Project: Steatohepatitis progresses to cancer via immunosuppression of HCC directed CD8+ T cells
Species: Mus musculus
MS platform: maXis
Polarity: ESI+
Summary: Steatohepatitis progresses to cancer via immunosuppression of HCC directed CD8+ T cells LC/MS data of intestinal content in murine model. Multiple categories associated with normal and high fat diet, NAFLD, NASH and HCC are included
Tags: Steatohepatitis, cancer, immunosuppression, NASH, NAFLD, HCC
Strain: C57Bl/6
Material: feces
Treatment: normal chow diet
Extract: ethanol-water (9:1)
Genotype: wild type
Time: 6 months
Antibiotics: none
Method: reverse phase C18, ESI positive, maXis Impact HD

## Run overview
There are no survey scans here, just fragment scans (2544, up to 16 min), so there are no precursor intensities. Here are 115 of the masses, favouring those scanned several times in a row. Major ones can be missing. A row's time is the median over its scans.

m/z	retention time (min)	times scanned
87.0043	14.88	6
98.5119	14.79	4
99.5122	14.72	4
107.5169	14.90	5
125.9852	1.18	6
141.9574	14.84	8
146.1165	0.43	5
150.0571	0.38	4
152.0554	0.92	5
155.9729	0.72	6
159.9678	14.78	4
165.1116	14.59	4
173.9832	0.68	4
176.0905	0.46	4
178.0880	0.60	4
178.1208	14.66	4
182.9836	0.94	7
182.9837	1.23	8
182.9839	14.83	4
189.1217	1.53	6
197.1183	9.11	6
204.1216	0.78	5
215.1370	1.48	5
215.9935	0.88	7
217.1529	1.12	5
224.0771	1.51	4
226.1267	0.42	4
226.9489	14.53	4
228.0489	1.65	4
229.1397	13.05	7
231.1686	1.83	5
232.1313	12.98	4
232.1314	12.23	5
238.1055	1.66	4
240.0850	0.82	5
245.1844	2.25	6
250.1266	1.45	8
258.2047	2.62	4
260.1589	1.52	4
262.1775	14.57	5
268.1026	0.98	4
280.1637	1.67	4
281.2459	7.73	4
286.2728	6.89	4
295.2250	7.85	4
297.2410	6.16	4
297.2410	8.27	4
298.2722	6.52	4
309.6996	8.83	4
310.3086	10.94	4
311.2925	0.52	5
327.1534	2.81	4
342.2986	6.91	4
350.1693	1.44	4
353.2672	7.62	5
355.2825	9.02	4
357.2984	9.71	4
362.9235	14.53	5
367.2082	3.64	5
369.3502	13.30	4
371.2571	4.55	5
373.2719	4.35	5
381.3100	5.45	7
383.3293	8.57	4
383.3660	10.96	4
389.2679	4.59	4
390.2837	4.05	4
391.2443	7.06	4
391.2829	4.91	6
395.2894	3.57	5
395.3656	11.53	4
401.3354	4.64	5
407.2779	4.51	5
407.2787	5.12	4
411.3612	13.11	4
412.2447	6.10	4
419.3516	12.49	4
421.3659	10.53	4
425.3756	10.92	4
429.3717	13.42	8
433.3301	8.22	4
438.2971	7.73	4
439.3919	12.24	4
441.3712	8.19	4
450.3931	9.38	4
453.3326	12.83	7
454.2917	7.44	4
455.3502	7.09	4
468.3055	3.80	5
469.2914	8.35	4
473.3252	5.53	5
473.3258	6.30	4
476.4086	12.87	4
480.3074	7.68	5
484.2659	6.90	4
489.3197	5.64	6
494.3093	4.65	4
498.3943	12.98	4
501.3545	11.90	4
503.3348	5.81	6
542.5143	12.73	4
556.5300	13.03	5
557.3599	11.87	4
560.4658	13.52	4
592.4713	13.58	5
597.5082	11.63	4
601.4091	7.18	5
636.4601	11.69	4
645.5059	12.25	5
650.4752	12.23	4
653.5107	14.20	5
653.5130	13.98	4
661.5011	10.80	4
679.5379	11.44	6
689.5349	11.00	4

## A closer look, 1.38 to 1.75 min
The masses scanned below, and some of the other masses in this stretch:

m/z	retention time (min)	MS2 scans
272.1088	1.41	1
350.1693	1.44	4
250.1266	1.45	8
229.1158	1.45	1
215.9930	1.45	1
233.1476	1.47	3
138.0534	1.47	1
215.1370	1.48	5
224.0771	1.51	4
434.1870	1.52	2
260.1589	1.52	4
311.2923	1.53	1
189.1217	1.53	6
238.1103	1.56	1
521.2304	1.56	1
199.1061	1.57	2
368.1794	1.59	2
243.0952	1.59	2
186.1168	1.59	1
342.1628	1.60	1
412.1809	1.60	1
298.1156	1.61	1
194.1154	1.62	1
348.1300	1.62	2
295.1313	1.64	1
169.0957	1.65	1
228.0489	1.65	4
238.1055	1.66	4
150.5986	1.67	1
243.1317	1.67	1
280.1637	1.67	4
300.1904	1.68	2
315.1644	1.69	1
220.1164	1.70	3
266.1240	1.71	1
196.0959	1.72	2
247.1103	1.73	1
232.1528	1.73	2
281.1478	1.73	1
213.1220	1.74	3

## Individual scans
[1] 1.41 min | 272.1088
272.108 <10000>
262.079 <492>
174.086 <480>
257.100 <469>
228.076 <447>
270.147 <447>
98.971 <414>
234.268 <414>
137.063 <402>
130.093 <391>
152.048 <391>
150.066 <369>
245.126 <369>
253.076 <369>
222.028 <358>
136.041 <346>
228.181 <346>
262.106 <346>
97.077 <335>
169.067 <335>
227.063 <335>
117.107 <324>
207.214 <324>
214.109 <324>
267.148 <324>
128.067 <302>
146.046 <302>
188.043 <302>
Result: Ion formula C10H19NNaO6+; adduct and structure open. This ion alone may not settle the call.

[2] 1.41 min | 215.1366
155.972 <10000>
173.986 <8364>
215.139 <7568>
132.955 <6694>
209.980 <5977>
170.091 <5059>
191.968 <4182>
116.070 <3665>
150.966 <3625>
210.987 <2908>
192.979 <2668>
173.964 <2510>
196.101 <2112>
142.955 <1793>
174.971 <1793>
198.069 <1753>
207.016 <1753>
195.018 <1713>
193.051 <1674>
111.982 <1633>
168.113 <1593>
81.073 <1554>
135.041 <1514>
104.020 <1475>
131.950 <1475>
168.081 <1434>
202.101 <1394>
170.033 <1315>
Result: Best ion formula, uncertain: C10H19N2O3+. A better scan would help confirm this. Much of the strong signal is not assigned to this ion.

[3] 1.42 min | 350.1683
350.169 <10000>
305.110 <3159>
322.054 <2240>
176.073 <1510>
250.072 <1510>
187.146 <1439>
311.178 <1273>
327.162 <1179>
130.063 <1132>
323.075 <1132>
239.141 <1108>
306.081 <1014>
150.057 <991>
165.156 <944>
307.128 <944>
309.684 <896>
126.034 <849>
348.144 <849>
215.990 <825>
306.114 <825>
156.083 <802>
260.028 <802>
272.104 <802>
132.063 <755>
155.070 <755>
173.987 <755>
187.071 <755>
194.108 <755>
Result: Precursor loses C2H7N to 305.110. Low-mass fragments fit 155.070 C8H11O3+, 132.063 C5H10NO3+. Formula: undetermined. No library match.

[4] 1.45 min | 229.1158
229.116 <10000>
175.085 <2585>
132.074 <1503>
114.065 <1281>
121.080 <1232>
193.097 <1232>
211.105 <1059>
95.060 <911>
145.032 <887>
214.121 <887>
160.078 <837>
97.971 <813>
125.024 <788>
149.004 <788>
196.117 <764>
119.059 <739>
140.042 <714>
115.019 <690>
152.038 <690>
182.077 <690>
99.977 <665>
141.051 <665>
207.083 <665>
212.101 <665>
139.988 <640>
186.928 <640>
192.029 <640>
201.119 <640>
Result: Best ion formula, uncertain: C10H17N2O4+. A better scan would help confirm this.

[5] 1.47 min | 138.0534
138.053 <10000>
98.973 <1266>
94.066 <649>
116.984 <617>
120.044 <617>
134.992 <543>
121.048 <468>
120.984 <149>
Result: Best ion formula, uncertain: C7H8NO2+. Possibly formed in the source.

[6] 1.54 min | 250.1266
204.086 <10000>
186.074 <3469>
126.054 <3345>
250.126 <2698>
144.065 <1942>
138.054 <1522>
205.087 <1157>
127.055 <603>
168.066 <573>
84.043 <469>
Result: Ion formula C10H20NO6+; adduct and structure open. Likely class: Organooxygen compounds.
Assigned peaks:
- 250.126 C10H20NO6+ precursor
- 204.086 C8H14NO5+ (C2H6O lost)
- 186.074 C8H12NO4+
- 144.065 C6H10NO3+
- 138.054 C7H8NO2+
- 126.054 C6H8NO2+
- 84.043 C4H6NO+

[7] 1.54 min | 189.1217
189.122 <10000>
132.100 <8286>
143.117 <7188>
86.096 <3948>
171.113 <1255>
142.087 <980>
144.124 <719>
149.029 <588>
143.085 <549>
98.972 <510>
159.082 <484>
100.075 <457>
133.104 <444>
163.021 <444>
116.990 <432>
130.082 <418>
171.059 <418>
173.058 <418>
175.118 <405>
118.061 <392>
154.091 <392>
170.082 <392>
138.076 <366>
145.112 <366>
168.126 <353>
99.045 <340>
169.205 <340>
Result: Likely formula C8H16N2O3 ([M+H]+, ion C8H17N2O3+). Likely class: Carboxylic acids and derivatives.
Assigned peaks:
- 189.122 C8H17N2O3+ precursor
- 171.113 C8H15N2O2+ (H2O lost)
- 143.117 C7H15N2O+ (CH2O2 lost)
- 132.100 C6H14NO2+ (C2H3NO lost)
- 100.075 C5H10NO+ (C3H7NO2 lost)
- 86.096 C5H12N+
Ranked candidates for C8H16N2O3 [M+H]+:
- Gly-Ile, CCC(C)C(NC(=O)CN)C(=O)O (0.17)
- something else (0.83)

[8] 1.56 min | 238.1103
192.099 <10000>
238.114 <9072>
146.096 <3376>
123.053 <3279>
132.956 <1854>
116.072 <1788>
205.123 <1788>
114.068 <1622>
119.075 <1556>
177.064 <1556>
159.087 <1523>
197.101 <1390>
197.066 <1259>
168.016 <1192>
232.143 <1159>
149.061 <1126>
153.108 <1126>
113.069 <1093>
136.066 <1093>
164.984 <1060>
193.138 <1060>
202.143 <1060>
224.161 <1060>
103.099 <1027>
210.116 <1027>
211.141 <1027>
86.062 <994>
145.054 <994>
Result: Precursor loses CO to 210.116. Low-mass fragments fit 146.096 C10H12N+. Formula: undetermined. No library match.

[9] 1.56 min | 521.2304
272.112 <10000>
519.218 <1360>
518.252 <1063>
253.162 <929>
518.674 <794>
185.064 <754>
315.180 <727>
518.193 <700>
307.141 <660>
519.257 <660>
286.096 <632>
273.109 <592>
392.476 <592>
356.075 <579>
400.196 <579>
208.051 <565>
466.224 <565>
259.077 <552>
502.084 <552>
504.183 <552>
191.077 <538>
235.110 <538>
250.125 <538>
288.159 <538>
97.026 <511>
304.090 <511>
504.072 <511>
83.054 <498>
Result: [2M+Na]+ of C10H19NO6; best candidate, uncertain: CCOC1OC(CO)C(O)C(O)C1NC(C)=O. Likely class: Organooxygen compounds. This ion alone may not settle the call.
Assigned peaks:
- 400.196 C19H30NO8+
- 356.075 C9H19NNaO12+
- 288.159 C17H22NO3+
- 272.112 C12H18NO6+
- 253.162 C11H25O6+
- 250.125 C10H20NO6+
- 235.110 C17H15O+
- 191.077 C8H12N2NaO2+
- 185.064 C5H13O7+
- 97.026 C3H6NaO2+

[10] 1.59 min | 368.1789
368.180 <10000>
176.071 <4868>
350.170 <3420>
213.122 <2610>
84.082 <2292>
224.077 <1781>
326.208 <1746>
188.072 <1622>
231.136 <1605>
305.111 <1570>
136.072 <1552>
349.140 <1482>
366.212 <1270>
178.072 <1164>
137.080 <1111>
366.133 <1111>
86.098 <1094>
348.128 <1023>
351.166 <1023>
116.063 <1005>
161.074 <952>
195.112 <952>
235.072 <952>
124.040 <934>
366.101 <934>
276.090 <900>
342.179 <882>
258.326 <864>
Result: Formula: undetermined. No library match.

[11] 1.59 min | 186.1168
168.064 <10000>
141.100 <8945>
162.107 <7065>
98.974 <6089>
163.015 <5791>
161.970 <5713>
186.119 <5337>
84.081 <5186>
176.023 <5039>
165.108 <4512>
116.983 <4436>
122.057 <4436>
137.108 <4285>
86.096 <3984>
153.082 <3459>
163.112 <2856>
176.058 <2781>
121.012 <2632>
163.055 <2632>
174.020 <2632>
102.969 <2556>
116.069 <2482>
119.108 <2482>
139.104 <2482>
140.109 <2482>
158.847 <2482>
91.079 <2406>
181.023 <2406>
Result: Formula: undetermined. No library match.

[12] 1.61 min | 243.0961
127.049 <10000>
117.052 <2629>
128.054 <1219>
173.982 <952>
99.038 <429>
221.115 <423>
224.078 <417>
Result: Likely formula C10H14N2O5 ([M+H]+, ion C10H15N2O5+).
Assigned peaks:
- 127.049 C5H7N2O2+
Ranked candidates for C10H14N2O5 [M+H]+:
- Thymidine, Cc1cn(C2CC(O)C(CO)O2)c(=O)[nH]c1=O (0.26)
- Cc1cn(C2OCC(O)C2CO)c(=O)nc1O (0.06)
- something else (0.68)

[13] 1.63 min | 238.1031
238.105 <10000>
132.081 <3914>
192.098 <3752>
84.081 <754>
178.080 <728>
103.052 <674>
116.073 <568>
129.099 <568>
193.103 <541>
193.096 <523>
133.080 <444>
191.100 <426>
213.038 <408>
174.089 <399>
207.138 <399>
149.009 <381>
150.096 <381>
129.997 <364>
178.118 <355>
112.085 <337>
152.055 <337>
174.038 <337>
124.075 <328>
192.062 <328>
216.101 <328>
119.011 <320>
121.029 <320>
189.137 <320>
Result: Best ion formula, uncertain: C10H17NNaO4+. This ion alone may not settle the call.
Assigned peaks:
- 238.105 C10H17NNaO4+ precursor
- 192.098 C9H15NNaO2+ (CH2O2 lost)
- 192.062 C8H11NNaO3+ (C2H6O lost)
- 174.089 C9H13NNaO+ (CH2O2 + H2O lost)
- 132.081 C9H10N+
- 124.075 C7H10NO+
- 121.029 C7H5O2+
- 84.081 C5H10N+

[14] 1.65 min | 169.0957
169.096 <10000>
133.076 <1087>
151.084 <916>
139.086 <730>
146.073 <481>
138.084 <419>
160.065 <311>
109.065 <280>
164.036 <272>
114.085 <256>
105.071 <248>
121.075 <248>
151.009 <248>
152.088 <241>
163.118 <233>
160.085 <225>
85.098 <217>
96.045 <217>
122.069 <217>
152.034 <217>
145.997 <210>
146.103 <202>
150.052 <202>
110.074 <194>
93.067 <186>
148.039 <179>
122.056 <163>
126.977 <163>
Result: Best ion formula, uncertain: C8H13N2O2+.

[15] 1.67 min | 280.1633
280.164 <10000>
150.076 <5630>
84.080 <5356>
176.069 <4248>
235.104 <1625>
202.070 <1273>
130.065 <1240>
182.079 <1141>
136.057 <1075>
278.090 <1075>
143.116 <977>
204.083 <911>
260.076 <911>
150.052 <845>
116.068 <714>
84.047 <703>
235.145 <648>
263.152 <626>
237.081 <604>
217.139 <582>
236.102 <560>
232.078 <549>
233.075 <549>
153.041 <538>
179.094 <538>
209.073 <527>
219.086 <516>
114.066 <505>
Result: Best ion formula, uncertain: C14H22N3O3+. A better scan would help confirm this.

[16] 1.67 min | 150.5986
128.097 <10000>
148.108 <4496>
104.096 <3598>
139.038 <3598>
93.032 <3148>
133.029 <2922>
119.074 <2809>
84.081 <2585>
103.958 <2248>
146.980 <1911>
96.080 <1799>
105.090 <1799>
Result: Formula: undetermined. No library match.

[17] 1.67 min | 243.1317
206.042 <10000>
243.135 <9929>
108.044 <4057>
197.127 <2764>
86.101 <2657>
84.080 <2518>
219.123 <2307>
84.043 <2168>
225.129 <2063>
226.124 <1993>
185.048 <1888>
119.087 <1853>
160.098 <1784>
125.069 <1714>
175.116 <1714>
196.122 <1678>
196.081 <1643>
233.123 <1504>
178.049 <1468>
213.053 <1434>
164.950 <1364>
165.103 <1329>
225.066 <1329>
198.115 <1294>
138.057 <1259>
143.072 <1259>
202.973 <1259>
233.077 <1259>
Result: Precursor loses CH2O2 to 197.127. Low-mass fragments fit 84.080 C5H10N+, 84.043 C4H6NO+. Formula: undetermined. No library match.

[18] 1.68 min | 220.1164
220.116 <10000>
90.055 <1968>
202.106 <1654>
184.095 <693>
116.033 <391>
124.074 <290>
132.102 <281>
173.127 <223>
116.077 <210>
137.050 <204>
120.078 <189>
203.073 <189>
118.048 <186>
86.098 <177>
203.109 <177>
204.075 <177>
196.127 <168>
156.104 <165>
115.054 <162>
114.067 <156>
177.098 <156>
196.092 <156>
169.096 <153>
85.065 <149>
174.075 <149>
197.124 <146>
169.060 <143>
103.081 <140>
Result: Ion formula C9H18NO5+; adduct and structure open.
Assigned peaks:
- 220.116 C9H18NO5+ precursor
- 202.106 C9H16NO4+ (H2O lost)
- 184.095 C9H14NO3+ (2 H2O lost)
- 174.075 C7H12NO4+ (C2H6O lost)
- 132.102 C6H14NO2+ (C3H4O3 lost)
- 124.074 C7H10NO+
- 118.048 C4H8NO3+
- 116.033 C4H6NO3+
- 90.055 C3H8NO2+
- 85.065 C5H9O+

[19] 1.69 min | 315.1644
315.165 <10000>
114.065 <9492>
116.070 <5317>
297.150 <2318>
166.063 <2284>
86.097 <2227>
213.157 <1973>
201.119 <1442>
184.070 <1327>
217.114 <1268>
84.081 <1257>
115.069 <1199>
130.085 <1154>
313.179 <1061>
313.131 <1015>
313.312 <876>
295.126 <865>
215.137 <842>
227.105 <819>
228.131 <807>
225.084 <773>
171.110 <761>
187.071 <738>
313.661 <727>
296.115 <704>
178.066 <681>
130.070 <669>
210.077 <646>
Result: Low-mass fragments fit 116.070 C5H10NO2+, 114.065 C4H8N3O+, 86.097 C5H12N+, 84.081 C5H10N+. Ranked ion formulas (unconfirmed): C13H23N4O5+ 0.31. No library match.

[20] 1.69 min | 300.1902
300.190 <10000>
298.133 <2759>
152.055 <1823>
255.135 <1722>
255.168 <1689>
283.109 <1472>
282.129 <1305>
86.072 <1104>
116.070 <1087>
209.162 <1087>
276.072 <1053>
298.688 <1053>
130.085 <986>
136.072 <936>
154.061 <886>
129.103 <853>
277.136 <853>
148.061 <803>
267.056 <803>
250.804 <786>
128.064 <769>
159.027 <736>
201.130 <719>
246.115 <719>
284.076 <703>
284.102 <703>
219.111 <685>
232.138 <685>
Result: Ion formula C14H26N3O4+; adduct and structure open. A better scan would help confirm this.

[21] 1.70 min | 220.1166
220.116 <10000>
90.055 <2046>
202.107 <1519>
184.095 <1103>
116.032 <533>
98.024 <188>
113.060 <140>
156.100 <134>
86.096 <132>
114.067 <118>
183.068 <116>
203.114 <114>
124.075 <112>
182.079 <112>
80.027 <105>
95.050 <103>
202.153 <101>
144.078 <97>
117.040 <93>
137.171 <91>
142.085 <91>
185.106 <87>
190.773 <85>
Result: Level 3: C9H17NO5 | [M+H]+ | pantothenic acid or isomer | CC(C)(CO)C(O)C(=O)NCCC(=O)O. Compound class: Organooxygen compounds.
Assigned peaks:
- 220.116 C9H18NO5+ precursor
- 202.107 C9H16NO4+ (H2O lost)
- 184.095 C9H14NO3+ (2 H2O lost)
- 124.075 C7H10NO+
- 116.032 C4H6NO3+
- 98.024 C4H4NO2+
- 90.055 C3H8NO2+

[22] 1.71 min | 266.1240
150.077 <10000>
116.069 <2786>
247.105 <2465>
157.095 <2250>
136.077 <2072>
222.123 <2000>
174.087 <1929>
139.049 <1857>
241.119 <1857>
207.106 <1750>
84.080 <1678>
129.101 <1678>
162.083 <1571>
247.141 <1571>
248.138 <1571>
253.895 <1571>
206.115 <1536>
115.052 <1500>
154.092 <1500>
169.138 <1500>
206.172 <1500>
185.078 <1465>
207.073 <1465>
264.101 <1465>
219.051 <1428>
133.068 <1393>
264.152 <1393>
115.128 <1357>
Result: Low-mass fragments fit 116.069 C5H10NO2+, 84.080 C5H10N+. Formula: undetermined. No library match.

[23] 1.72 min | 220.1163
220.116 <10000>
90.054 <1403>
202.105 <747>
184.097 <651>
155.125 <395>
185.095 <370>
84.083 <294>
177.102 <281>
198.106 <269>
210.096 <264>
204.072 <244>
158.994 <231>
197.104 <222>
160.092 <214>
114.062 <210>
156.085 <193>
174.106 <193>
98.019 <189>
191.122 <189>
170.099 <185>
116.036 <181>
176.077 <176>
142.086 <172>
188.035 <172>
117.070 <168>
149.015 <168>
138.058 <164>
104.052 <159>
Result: Ion formula C9H18NO5+; adduct and structure open.

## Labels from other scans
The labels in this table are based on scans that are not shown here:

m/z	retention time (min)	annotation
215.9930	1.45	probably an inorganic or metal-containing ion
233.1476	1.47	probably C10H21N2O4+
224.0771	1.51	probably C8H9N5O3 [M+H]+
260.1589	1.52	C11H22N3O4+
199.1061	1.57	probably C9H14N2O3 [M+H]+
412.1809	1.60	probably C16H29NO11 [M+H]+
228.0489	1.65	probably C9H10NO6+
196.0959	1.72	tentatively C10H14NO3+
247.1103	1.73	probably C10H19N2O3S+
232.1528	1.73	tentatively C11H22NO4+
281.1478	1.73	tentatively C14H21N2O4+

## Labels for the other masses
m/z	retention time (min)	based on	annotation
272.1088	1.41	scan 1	probably C10H19NNaO6+
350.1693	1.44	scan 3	no label
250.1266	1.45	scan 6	C10H20NO6+
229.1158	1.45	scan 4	tentatively C10H17N2O4+
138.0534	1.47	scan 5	tentatively C7H8NO2+
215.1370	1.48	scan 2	tentatively C10H19N2O3+ (the spectrum may be mixed)
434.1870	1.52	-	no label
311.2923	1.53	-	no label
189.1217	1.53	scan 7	probably C8H16N2O3 [M+H]+
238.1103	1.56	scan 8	no label
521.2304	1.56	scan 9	tentatively CCOC1OC(CO)C(O)C(O)C1NC(C)=O, C10H19NO6 [2M+Na]+
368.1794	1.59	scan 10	no label
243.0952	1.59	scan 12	probably C10H14N2O5 [M+H]+
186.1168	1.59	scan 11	no label
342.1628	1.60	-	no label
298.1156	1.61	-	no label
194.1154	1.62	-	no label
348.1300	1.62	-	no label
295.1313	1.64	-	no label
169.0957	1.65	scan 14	tentatively C8H13N2O2+
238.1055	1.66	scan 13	tentatively C10H17NNaO4+
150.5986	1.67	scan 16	no label
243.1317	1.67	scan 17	no label
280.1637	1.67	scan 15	tentatively C14H22N3O3+
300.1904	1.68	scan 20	probably C14H26N3O4+
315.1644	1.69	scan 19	no label
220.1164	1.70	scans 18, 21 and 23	tentatively pantothenic acid or an isomer, C9H17NO5 [M+H]+
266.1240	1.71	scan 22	no label
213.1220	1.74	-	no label